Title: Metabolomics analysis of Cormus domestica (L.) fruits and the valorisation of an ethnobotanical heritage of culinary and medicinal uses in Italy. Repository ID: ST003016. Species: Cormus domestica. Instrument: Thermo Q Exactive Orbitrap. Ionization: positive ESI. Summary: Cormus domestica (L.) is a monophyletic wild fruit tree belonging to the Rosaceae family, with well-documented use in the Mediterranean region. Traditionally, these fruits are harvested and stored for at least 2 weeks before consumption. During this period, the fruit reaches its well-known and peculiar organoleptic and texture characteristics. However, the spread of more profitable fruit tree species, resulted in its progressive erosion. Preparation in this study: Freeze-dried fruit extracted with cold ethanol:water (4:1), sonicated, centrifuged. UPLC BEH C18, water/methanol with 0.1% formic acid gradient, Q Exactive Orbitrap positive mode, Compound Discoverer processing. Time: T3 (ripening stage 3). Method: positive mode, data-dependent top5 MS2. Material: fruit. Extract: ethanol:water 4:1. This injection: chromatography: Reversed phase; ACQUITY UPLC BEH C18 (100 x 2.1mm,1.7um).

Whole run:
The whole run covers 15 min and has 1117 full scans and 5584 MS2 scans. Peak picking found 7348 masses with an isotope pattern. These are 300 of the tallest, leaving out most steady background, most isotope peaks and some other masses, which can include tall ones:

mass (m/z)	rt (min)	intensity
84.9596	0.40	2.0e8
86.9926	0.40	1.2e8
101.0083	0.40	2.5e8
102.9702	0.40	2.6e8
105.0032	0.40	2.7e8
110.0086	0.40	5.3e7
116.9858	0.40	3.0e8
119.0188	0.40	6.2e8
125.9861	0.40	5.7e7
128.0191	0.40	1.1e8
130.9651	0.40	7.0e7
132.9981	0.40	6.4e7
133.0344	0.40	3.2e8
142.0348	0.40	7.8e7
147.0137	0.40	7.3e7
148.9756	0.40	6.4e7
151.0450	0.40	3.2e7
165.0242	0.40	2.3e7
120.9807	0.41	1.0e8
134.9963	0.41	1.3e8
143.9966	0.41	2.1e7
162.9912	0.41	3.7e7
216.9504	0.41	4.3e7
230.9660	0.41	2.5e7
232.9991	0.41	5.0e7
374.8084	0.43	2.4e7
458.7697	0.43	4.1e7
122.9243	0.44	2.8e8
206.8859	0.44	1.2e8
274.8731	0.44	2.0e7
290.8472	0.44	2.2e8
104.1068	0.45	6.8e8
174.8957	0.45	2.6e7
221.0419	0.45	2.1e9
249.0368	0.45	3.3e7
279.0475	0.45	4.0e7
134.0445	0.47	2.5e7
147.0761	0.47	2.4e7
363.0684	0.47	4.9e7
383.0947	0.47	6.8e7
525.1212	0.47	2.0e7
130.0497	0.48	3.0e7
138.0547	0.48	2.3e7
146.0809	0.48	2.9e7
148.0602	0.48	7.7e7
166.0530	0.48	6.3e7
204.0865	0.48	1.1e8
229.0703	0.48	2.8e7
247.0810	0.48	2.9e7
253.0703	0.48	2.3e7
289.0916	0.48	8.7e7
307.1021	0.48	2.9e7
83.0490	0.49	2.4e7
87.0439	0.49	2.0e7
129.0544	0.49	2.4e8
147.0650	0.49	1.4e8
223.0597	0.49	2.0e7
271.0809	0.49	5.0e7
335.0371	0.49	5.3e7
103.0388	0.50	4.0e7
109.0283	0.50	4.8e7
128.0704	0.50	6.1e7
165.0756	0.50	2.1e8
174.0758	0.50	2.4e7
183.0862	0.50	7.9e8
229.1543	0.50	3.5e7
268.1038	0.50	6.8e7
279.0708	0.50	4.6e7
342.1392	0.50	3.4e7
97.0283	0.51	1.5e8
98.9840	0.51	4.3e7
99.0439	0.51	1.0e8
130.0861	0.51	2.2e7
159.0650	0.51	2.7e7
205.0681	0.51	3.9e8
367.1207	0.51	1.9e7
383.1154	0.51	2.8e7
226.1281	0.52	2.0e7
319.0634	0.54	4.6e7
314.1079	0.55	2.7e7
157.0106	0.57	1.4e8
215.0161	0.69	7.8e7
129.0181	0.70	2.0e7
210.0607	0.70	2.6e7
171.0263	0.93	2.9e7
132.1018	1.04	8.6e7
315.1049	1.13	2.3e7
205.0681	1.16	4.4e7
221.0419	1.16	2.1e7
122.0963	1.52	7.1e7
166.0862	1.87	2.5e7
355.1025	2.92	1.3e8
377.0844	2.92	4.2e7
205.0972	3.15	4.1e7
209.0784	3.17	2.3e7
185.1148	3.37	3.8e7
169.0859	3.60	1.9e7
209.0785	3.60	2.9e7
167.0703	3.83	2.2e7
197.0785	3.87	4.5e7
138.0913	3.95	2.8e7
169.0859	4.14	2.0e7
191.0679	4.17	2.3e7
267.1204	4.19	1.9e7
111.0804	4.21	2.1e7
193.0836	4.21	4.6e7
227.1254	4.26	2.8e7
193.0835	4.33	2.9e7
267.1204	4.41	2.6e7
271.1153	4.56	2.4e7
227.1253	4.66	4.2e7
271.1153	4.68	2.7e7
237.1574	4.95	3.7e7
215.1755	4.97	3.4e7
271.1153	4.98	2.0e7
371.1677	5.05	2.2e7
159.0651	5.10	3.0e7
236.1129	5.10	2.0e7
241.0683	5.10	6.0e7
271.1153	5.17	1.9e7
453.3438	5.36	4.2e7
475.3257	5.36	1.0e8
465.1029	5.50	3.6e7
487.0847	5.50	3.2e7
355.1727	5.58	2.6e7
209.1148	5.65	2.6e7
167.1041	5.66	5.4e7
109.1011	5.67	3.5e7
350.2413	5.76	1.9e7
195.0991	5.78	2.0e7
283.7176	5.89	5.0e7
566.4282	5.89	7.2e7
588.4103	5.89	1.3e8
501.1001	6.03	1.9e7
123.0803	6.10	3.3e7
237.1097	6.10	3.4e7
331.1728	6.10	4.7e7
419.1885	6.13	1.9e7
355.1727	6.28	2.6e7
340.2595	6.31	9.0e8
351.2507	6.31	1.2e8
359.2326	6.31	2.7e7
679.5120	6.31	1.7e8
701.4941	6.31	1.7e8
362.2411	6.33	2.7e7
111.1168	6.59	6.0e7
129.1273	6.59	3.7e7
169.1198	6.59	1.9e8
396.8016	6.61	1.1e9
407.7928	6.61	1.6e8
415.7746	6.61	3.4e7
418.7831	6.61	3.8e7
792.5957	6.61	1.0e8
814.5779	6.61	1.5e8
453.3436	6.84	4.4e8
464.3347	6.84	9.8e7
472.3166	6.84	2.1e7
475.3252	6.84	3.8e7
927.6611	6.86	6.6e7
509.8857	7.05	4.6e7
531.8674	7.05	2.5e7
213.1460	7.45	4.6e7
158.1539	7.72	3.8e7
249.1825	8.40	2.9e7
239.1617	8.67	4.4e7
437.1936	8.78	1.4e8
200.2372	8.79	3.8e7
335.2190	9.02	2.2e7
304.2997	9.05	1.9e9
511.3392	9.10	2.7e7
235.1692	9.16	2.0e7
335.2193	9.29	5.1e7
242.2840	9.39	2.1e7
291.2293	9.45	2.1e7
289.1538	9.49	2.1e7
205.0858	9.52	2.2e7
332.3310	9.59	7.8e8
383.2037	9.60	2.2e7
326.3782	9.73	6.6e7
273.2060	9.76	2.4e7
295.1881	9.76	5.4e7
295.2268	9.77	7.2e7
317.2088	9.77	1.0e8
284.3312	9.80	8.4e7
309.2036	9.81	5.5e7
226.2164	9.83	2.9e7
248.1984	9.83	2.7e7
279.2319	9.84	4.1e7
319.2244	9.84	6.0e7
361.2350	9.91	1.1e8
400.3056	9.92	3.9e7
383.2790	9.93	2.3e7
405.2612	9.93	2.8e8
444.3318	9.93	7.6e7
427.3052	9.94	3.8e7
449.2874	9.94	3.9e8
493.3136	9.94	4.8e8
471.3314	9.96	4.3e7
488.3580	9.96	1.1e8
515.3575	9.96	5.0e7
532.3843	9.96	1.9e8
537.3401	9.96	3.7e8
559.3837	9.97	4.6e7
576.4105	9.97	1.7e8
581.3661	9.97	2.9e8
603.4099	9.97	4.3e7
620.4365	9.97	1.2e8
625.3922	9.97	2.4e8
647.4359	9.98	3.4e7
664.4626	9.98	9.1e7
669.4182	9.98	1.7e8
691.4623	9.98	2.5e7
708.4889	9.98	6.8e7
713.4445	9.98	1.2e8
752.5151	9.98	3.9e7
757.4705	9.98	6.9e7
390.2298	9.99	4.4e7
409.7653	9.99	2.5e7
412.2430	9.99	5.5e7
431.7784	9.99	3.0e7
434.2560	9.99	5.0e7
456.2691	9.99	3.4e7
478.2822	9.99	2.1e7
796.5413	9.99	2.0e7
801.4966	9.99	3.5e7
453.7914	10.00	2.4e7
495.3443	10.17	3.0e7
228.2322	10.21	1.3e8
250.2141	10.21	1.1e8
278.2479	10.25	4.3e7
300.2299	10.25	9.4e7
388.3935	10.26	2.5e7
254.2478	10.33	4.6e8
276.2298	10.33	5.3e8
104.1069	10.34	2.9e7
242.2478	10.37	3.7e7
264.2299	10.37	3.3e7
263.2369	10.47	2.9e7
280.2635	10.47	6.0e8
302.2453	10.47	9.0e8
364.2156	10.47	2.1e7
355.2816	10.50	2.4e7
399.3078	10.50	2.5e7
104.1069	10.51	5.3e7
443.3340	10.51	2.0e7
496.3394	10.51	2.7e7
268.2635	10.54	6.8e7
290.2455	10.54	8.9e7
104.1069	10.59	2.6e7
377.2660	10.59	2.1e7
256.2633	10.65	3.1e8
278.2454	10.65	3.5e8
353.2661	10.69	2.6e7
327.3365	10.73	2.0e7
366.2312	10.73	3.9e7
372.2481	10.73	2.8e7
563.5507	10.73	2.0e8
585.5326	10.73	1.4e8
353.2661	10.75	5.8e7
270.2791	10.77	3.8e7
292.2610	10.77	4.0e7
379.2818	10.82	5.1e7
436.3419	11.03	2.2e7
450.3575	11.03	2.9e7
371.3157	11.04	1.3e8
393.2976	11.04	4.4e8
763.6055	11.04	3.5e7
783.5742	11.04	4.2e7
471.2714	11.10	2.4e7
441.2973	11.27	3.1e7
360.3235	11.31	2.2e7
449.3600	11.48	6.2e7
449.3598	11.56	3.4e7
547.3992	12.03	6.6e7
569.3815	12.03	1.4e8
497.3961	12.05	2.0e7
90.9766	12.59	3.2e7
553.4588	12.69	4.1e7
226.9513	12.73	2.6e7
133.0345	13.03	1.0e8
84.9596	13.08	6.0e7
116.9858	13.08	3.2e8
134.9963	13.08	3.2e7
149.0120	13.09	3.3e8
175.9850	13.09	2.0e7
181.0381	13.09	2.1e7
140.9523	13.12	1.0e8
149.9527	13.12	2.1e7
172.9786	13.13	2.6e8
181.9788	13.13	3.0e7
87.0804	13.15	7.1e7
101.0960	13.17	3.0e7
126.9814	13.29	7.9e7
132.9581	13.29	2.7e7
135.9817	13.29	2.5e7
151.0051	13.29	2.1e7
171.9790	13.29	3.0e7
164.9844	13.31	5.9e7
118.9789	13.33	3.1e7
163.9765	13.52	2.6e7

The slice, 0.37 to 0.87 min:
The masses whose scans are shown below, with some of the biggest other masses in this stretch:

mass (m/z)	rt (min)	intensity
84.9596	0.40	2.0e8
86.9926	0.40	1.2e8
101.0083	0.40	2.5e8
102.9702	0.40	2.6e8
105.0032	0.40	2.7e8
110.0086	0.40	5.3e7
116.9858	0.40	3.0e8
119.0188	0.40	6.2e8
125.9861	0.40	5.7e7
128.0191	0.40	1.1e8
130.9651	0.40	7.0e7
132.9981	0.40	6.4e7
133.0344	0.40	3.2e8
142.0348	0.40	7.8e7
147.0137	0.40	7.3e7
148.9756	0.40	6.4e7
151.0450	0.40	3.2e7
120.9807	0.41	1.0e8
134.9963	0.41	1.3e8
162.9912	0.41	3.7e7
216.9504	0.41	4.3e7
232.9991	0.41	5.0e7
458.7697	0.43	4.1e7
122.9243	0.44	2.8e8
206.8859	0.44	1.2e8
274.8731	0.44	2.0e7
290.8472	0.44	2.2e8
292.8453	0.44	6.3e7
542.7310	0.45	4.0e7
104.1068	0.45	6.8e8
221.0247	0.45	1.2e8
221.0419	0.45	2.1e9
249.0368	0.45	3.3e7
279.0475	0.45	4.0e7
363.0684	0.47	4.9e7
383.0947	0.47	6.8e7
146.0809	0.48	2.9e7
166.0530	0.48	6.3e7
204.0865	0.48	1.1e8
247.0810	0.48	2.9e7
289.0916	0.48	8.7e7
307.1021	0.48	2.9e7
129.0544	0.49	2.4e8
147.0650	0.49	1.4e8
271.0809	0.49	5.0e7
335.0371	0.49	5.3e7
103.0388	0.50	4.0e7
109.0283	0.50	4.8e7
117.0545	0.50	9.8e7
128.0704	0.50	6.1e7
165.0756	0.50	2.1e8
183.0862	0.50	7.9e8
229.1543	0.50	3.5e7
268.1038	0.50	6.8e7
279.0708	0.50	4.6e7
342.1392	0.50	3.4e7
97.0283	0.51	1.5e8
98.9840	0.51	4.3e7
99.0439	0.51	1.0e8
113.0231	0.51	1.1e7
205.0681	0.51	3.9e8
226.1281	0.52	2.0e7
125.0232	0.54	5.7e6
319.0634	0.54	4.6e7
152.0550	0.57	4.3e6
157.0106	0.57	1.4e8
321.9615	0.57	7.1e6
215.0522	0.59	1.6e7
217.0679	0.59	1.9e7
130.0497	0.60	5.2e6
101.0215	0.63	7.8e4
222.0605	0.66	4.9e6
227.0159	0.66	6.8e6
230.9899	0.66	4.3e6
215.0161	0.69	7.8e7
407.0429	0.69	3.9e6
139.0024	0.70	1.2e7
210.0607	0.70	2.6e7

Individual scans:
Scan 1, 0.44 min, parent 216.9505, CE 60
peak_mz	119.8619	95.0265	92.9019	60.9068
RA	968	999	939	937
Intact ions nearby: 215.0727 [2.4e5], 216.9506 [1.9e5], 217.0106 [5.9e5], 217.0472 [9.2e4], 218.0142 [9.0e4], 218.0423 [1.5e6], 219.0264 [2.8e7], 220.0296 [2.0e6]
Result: Likely inorganic or metal-containing ion. The spectrum may be mixed.

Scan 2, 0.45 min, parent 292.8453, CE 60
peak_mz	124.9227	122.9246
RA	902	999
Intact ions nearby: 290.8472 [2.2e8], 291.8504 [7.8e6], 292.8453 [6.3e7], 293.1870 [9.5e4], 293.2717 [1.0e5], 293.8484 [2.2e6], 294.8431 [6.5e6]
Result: Likely inorganic or metal-containing ion. This scan alone may not settle the call.

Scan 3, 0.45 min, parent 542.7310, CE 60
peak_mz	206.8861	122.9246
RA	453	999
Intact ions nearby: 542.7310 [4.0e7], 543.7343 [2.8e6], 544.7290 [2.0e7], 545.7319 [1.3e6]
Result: Likely inorganic or metal-containing ion. This scan alone may not settle the call.

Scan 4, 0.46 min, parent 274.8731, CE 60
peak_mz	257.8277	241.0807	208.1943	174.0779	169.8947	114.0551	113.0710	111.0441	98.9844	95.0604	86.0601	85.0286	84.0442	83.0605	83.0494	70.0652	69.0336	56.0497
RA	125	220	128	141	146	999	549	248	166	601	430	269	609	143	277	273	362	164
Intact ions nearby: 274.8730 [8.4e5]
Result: Fragments with one fitting formula: 70.0652 C4H8N+, 69.0336 C4H5O+, 56.0497 C3H6N+. Commonly read as 70.0652 (proline immonium), though other structures fit.

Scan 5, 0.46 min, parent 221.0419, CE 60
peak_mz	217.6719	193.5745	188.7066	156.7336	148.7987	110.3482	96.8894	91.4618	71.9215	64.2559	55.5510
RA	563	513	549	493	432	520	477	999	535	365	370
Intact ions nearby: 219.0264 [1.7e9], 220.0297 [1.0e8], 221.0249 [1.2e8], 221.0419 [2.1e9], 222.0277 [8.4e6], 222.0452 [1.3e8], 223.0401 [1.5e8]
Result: Ion formula C6H14KO6+; adduct and structure open. Another ion of the same compound would help confirm this. Some main peaks are unassigned, so the spectrum may be mixed.

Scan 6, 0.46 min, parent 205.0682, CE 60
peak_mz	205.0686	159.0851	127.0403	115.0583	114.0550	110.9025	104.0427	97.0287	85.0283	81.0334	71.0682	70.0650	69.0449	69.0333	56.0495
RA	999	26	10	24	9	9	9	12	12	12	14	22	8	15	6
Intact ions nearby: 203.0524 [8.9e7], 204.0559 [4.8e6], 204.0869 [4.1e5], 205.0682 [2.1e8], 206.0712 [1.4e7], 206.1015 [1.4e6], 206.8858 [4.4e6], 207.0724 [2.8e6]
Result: Fragments with one fitting formula: 114.0550 C5H8NO2+, 81.0334 C5H5O+, 70.0650 C4H8N+, 69.0449 C3H5N2+, 69.0333 C4H5O+, 56.0495 C3H6N+. Commonly read as 70.0650 (proline immonium), though other structures fit.

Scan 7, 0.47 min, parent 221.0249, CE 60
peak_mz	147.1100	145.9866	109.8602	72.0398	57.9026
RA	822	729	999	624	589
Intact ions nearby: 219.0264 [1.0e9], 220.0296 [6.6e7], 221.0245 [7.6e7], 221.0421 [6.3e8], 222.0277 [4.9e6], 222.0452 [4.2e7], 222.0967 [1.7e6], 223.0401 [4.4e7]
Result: Likely inorganic or metal-containing ion. The spectrum may be mixed.

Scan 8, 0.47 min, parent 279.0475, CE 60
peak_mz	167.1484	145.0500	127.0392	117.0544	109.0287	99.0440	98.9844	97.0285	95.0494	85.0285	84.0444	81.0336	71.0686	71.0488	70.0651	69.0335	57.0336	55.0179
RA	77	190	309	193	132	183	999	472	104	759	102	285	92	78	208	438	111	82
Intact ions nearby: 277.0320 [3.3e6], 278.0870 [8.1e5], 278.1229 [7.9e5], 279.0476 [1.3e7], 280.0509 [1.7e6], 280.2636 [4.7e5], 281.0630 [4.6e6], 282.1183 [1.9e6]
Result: Neutral losses: C6H12O6 to 98.9844. Fragments with one fitting formula: 145.0500 C6H9O4+, 127.0392 C6H7O3+, 117.0544 C5H9O3+, 109.0287 C6H5O2+, 99.0440 C5H7O2+, 97.0285 C5H5O2+, 95.0494 C6H7O+, 85.0285 C4H5O2+, 84.0444 C4H6NO+, 81.0336 C5H5O+, 71.0488 C4H7O+, 70.0651 C4H8N+, 69.0335 C4H5O+, 57.0336 C3H5O+, 55.0179 C3H3O+. Commonly read as 70.0651 (proline immonium), though other structures fit.

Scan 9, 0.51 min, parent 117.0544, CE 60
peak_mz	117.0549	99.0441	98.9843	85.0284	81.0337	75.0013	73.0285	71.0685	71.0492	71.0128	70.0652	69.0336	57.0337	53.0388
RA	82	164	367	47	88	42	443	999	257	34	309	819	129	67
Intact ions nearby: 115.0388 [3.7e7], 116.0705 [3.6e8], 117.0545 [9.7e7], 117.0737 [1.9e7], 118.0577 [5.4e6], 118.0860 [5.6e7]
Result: Neutral losses: H2O to 99.0441, CH2O2 to 71.0492, C2H4O2 to 57.0337. Fragments with one fitting formula: 99.0441 C5H7O2+, 73.0285 C3H5O2+, 71.0492 C4H7O+, 69.0336 C4H5O+, 57.0337 C3H5O+, 53.0388 C4H5+.

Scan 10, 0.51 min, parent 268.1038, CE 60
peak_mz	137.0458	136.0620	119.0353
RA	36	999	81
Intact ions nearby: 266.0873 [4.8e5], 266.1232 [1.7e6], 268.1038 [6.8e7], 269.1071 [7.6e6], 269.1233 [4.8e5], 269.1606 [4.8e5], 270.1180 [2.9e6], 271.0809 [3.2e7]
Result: Likely Adenosine, Nc1ncnc2c1ncn2C1OC(CO)C(O)C1O (C10H13N5O4, [M+H]+). Class: Purine nucleosides.
Chance of each structure for C10H13N5O4 [M+H]+:
  Adenosine, Nc1ncnc2c1ncn2C1OC(CO)C(O)C1O (0.84)
  not listed (0.16)
Peak assignments:
  119.0353: C5H3N4+
  136.0620: C5H6N5+ protonated adenine

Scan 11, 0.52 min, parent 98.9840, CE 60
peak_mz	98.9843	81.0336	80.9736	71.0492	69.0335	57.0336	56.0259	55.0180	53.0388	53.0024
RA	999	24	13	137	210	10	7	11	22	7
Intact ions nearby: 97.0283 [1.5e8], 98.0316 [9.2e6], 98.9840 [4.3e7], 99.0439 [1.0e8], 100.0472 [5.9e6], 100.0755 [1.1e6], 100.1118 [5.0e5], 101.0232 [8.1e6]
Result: Unassigned. The spectrum may be mixed.

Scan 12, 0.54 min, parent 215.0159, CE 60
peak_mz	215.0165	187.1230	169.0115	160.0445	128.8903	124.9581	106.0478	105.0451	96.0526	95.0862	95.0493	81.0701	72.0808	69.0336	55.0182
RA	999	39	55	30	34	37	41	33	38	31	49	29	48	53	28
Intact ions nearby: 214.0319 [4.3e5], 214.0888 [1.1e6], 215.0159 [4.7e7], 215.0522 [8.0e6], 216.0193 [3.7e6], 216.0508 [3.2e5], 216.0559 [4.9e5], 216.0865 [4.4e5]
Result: Ion formula C6H8NaO7+; adduct and structure open. Another ion of the same compound would help confirm this.

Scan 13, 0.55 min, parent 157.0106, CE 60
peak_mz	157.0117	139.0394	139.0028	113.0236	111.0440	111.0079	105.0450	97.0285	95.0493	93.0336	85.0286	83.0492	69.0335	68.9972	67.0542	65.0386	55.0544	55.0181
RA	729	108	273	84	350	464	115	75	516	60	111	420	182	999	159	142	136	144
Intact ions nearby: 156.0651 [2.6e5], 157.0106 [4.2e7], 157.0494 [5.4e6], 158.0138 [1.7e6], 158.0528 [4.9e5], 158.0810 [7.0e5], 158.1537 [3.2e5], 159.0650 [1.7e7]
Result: Ion formula C4H6NaO5+; adduct and structure open. Another ion of the same compound would help confirm this.

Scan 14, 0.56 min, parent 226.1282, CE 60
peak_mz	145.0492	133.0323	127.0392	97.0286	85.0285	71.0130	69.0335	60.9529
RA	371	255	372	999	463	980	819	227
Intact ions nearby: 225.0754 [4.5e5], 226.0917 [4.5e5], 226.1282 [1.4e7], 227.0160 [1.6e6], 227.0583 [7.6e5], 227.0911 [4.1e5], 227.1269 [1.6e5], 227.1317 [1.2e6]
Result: Ion formula C8H20NO6+; adduct and structure open. This scan alone may not settle the call.
Peak assignments:
  69.0335: C4H5O+
  71.0130: C3H3O2+
  85.0285: C4H5O2+
  97.0286: C5H5O2+
  127.0392: C6H7O3+
  145.0492: C6H9O4+

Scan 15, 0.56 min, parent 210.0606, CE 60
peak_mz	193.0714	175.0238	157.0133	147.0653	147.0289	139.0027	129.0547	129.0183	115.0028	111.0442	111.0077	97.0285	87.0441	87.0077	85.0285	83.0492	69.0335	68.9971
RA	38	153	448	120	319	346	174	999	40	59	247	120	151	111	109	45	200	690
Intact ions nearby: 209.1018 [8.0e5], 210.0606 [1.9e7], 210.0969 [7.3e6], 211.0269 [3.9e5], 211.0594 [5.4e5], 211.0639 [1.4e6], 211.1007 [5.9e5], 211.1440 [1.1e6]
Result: Elutes with scan 12, and together they fit one molecule, C6H8O7, as [M+Na]+ there and [M+NH4]+ here. [M+NH4]+ of C6H8O7; best candidate, uncertain: Citric acid, O=C(O)CC(O)(CC(=O)O)C(=O)O.
Chance of each structure for C6H8O7 [M+NH4]+:
  Citric acid, O=C(O)CC(O)(CC(=O)O)C(=O)O (0.55)
  2-(dioxiran-3-ylmethyl)-2-hydroxybutanedioic acid, O=C(O)CC(O)(CC1OO1)C(=O)O (0.08)
  2-[(3R)-3,5,5-trihydroxy-2-oxooxolan-3-yl]acetic acid, O=C(O)CC1(O)CC(O)(O)OC1=O (0.07)
  not listed (0.30)
Peak assignments:
  68.9971: C3HO2+
  69.0335: C4H5O+
  83.0492: C5H7O+
  85.0285: C4H5O2+
  87.0077: C3H3O3+
  87.0441: C4H7O2+
  97.0285: C5H5O2+
  111.0077: C5H3O3+
  129.0183: C5H5O4+
  147.0289: C5H7O5+ (loss of CH5NO2)
  157.0133: C6H5O5+ (loss of 2 H2O + NH3)
  175.0238: C6H7O6+ (loss of H2O + NH3)

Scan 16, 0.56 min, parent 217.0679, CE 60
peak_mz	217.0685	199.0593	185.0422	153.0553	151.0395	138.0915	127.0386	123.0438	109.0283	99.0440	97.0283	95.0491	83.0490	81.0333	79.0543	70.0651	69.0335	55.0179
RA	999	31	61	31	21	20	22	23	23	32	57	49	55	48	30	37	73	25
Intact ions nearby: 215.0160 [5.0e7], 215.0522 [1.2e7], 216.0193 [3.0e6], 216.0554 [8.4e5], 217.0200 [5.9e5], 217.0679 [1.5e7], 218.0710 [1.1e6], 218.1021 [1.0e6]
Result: Neutral losses: CH4O to 185.0422. Fragments with one fitting formula: 81.0333 C5H5O+, 79.0543 C6H7+, 70.0651 C4H8N+, 55.0179 C3H3O+. Commonly read as 70.0651 (proline immonium), though other structures fit.

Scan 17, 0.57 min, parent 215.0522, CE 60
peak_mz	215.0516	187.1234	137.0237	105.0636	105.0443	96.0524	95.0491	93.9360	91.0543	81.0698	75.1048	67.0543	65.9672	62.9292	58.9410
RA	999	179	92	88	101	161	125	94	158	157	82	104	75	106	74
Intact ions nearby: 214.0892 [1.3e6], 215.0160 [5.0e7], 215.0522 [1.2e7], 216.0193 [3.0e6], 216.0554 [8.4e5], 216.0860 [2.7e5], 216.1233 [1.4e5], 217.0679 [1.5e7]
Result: Ion formula C7H12NaO6+; adduct and structure open. Another ion of the same compound would help confirm this. The spectrum may be mixed.

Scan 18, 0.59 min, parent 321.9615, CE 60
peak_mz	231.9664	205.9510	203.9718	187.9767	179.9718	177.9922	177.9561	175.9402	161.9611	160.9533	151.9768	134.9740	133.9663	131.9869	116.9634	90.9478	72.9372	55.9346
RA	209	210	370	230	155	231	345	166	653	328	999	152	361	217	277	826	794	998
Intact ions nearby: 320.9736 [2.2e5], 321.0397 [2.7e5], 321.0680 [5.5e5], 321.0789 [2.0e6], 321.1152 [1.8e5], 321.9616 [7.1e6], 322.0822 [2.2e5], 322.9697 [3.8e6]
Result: Likely inorganic or metal-containing ion.

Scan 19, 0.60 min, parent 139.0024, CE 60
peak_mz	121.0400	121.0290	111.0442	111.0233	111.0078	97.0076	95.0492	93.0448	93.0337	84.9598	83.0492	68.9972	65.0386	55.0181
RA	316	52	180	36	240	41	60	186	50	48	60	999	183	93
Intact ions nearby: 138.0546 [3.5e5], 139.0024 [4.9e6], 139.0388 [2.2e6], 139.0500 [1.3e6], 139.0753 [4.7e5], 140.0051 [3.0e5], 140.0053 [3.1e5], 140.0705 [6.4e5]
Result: Appears at about the same time as scan 15, which has this ion among its fragments, so it may be a piece broken off in the ion source. Going by this scan only: Ion formula probably C6H3O4+.
Peak assignments:
  55.0181: C3H3O+ (loss of C3O3)
  68.9972: C3HO2+ (loss of C3H2O2)
  111.0078: C5H3O3+ (loss of CO)

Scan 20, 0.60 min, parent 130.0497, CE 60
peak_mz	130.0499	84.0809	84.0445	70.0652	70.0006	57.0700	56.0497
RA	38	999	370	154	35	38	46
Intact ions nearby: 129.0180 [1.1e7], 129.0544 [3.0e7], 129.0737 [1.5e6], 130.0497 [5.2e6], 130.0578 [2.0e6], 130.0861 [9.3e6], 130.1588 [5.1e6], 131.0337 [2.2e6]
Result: Ion formula C5H8NO3+; adduct and structure open. Some main peaks are unassigned, so the spectrum may be mixed. The spectrum may be mixed.

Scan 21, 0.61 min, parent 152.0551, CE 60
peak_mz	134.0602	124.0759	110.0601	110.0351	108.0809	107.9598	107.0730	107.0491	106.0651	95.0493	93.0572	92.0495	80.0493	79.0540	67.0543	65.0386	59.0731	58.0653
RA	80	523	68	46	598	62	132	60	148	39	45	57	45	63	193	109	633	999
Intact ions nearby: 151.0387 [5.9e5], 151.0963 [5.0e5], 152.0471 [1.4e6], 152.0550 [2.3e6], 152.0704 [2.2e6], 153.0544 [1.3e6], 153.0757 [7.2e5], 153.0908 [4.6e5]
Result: Not annotated. The spectrum may be mixed.

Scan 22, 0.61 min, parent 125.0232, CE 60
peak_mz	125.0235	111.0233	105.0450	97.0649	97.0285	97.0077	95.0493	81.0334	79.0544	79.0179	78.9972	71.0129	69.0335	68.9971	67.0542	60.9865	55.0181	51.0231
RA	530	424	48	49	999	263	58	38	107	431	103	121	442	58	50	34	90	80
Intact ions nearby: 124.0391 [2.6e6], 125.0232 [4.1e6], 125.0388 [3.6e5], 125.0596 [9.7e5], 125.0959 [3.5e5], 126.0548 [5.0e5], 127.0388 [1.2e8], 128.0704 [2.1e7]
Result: Ion formula probably C6H5O3+.
Chance of each structure for C6H4O3 [M+H]+:
  4-oxopyran-3-carbaldehyde, O=Cc1coccc1=O (0.13)
  O=C1C=CC(O)=CC1=O (in silico) (0.06)
  not listed (0.81)
Peak assignments:
  51.0231: C4H3+ (loss of C2H2O3)
  55.0181: C3H3O+ (loss of C3H2O2)
  68.9971: C3HO2+ (loss of C3H4O)
  69.0335: C4H5O+ (loss of C2O2)
  71.0129: C3H3O2+ (loss of C3H2O)
  79.0179: C5H3O+ (loss of CH2O2)
  97.0285: C5H5O2+ (loss of CO)
  125.0235: C6H5O3+ (precursor)

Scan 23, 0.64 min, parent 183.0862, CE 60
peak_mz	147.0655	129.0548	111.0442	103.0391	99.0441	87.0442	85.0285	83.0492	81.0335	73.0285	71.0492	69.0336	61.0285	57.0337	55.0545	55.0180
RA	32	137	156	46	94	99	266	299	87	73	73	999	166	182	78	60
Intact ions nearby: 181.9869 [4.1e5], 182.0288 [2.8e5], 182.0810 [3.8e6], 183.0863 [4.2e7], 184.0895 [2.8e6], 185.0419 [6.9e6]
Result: Tentative: Mannitol (C6H14O6, [M+H]+), C(O)C(O)C(O)C(O)C(O)CO, or a close isomer. Compound class: Organic oxygen compounds > Organooxygen compounds.
Peak assignments:
  55.0180: C3H3O+
  55.0545: C4H7+
  57.0337: C3H5O+
  61.0285: C2H5O2+
  69.0336: C4H5O+
  71.0492: C4H7O+
  73.0285: C3H5O2+
  81.0335: C5H5O+
  83.0492: C5H7O+
  85.0285: C4H5O2+
  87.0442: C4H7O2+
  99.0441: C5H7O2+
  103.0391: C4H7O3+
  111.0442: C6H7O2+
  129.0548: C6H9O3+ (loss of 3 H2O)
  147.0655: C6H11O4+ (loss of 2 H2O)

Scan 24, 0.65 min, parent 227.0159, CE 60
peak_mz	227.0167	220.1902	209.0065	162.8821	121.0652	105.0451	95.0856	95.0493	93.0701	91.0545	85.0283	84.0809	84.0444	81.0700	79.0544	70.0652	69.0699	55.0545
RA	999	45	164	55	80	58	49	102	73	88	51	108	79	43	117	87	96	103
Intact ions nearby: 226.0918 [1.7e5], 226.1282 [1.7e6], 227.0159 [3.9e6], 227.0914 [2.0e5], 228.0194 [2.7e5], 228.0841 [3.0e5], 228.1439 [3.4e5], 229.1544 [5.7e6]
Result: Neutral losses: H2O to 209.0065. Fragments with one fitting formula: 85.0283 C4H5O2+.

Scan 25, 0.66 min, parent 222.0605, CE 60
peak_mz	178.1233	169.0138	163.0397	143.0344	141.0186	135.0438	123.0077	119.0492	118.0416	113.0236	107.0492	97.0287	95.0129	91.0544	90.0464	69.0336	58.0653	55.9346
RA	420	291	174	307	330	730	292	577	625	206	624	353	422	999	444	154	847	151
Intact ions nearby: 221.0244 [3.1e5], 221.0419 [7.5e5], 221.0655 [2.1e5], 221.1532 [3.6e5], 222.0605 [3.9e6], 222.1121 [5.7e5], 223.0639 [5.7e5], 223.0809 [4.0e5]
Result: Ion formula probably C7H12NO7+. This spectrum alone may not be enough to confirm it.

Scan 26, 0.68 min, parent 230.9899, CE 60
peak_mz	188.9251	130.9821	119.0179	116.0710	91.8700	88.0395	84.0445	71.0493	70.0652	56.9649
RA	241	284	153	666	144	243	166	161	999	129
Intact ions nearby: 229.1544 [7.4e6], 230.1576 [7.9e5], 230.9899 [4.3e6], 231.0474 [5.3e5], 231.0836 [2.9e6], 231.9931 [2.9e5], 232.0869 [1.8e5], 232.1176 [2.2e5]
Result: Comes out with scan 15, and the two masses fit one molecule, C6H8O7, as [M+NH4]+ there and [M+K]+ here. Without that clue: No annotation.

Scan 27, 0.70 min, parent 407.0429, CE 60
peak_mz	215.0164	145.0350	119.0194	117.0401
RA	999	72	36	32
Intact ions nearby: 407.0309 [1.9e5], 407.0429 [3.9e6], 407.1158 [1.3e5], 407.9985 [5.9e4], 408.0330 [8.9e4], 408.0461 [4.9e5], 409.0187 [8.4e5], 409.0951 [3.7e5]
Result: Comes out with scan 15, and the two masses fit one molecule, C6H8O7, as [M+NH4]+ there and [2M+Na]+ here. Likely Citric acid, O=C(O)CC(O)(CC(=O)O)C(=O)O (C6H8O7, [2M+Na]+). Class: Carboxylic acids and derivatives. Another ion of the same compound would help confirm this.
Peak assignments:
  215.0164: C6H8NaO7+

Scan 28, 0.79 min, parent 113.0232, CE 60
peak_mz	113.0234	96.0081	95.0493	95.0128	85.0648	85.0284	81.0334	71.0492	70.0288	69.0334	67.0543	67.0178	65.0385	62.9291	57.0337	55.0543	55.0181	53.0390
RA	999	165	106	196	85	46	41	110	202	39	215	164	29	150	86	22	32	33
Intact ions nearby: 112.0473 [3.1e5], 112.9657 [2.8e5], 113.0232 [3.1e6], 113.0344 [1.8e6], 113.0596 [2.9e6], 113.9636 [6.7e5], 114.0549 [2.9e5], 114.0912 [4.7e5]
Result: Ion C5H5O3+, likely [M+H]+ of C5H4O3; structure open. The spectrum may be mixed.

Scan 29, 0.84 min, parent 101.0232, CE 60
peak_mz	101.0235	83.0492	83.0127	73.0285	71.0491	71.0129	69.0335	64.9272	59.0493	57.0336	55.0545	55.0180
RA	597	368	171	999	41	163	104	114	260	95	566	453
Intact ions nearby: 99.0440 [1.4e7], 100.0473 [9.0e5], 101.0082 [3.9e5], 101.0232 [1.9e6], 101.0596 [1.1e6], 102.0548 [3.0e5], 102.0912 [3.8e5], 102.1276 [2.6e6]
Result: Ion C4H5O3+, likely [M+H]+ of C4H4O3; structure open. The spectrum may be mixed.
Peak assignments:
  55.0180: C3H3O+ (loss of CH2O2)
  57.0336: C3H5O+ (loss of CO2)
  71.0129: C3H3O2+ (loss of CH2O)
  73.0285: C3H5O2+ (loss of CO)
  83.0127: C4H3O2+ (loss of H2O)
  101.0235: C4H5O3+ (precursor)

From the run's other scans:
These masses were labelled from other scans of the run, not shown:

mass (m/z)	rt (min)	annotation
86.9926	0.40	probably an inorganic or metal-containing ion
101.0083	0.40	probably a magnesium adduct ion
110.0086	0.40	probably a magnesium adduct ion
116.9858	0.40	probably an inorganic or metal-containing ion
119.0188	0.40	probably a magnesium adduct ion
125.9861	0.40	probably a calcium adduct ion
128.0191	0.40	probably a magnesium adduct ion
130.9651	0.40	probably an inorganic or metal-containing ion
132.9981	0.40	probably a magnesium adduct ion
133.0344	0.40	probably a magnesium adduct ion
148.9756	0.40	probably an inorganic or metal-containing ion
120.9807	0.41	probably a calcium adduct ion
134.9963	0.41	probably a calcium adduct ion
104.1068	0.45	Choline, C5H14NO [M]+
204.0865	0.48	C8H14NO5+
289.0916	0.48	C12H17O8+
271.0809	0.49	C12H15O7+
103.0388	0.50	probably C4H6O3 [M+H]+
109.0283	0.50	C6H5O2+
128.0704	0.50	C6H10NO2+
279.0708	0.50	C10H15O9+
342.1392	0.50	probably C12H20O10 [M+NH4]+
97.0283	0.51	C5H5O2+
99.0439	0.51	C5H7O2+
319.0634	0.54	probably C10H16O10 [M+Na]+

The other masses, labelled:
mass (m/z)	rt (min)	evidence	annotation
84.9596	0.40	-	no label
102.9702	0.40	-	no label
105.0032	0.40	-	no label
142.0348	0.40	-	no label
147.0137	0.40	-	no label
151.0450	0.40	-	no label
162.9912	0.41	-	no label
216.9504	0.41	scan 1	probably an inorganic or metal-containing ion
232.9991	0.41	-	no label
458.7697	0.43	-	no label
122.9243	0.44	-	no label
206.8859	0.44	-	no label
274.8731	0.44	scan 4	no label
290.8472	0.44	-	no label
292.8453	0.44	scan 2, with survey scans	probably an isotope peak of 290.8472
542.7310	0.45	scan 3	probably an inorganic or metal-containing ion
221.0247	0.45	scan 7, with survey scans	probably an isotope peak of 219.0264
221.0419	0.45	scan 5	probably C6H14KO6+ (the spectrum may be mixed)
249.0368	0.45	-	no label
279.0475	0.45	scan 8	no label
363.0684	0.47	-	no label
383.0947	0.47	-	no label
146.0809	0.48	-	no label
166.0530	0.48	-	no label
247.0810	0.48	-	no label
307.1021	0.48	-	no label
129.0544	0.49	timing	probably an in-source fragment of the molecule that gives 183.0862 (tentatively Mannitol or an isomer)
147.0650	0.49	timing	probably [M+H-2H2O]+ of the molecule that gives 183.0862 (tentatively Mannitol or an isomer)
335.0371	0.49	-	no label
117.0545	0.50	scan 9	no label
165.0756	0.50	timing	probably [M+H-H2O]+ of the molecule that gives 183.0862 (tentatively Mannitol or an isomer)
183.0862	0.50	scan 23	tentatively Mannitol or an isomer, C6H14O6 [M+H]+
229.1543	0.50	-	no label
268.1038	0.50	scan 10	likely Adenosine, C10H13N5O4 [M+H]+
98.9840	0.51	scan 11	no label
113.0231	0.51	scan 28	probably C5H4O3 [M+H]+ (the spectrum may be mixed)
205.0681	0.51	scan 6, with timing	probably [M+Na]+ of the molecule that gives 183.0862 (tentatively Mannitol or an isomer)
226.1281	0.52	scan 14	probably C8H20NO6+
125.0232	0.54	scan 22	tentatively C6H5O3+
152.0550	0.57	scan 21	no label
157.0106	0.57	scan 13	probably C4H6NaO5+
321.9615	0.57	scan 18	probably an inorganic or metal-containing ion
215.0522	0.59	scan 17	probably C7H12NaO6+ (the spectrum may be mixed)
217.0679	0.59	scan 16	no label
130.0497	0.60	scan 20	probably C5H8NO3+ (the spectrum may be mixed)
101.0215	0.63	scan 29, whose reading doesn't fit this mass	no label
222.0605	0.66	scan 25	tentatively C7H12NO7+
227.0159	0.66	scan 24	no label
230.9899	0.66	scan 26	no label
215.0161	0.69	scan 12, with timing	probably [M+Na]+ of the molecule that gives 407.0429 (likely Citric acid)
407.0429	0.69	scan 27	likely Citric acid, C6H8O7 [2M+Na]+
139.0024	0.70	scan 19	tentatively C6H3O4+
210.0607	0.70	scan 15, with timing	probably [M+NH4]+ of the molecule that gives 407.0429 (likely Citric acid)

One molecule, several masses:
- At 0.50 min, 5 masses probably come from one molecule, tentatively Mannitol or an isomer (C6H14O6): 183.0862 [M+H]+, 205.0681 [M+Na]+, 165.0756 [M+H-H2O]+, 147.0650 [M+H-2H2O]+ and 129.0544 fragment.
- At 0.69 min, 3 masses probably come from one molecule, likely Citric acid (C6H8O7): 407.0429 [2M+Na]+, 215.0161 [M+Na]+ and 210.0607 [M+NH4]+.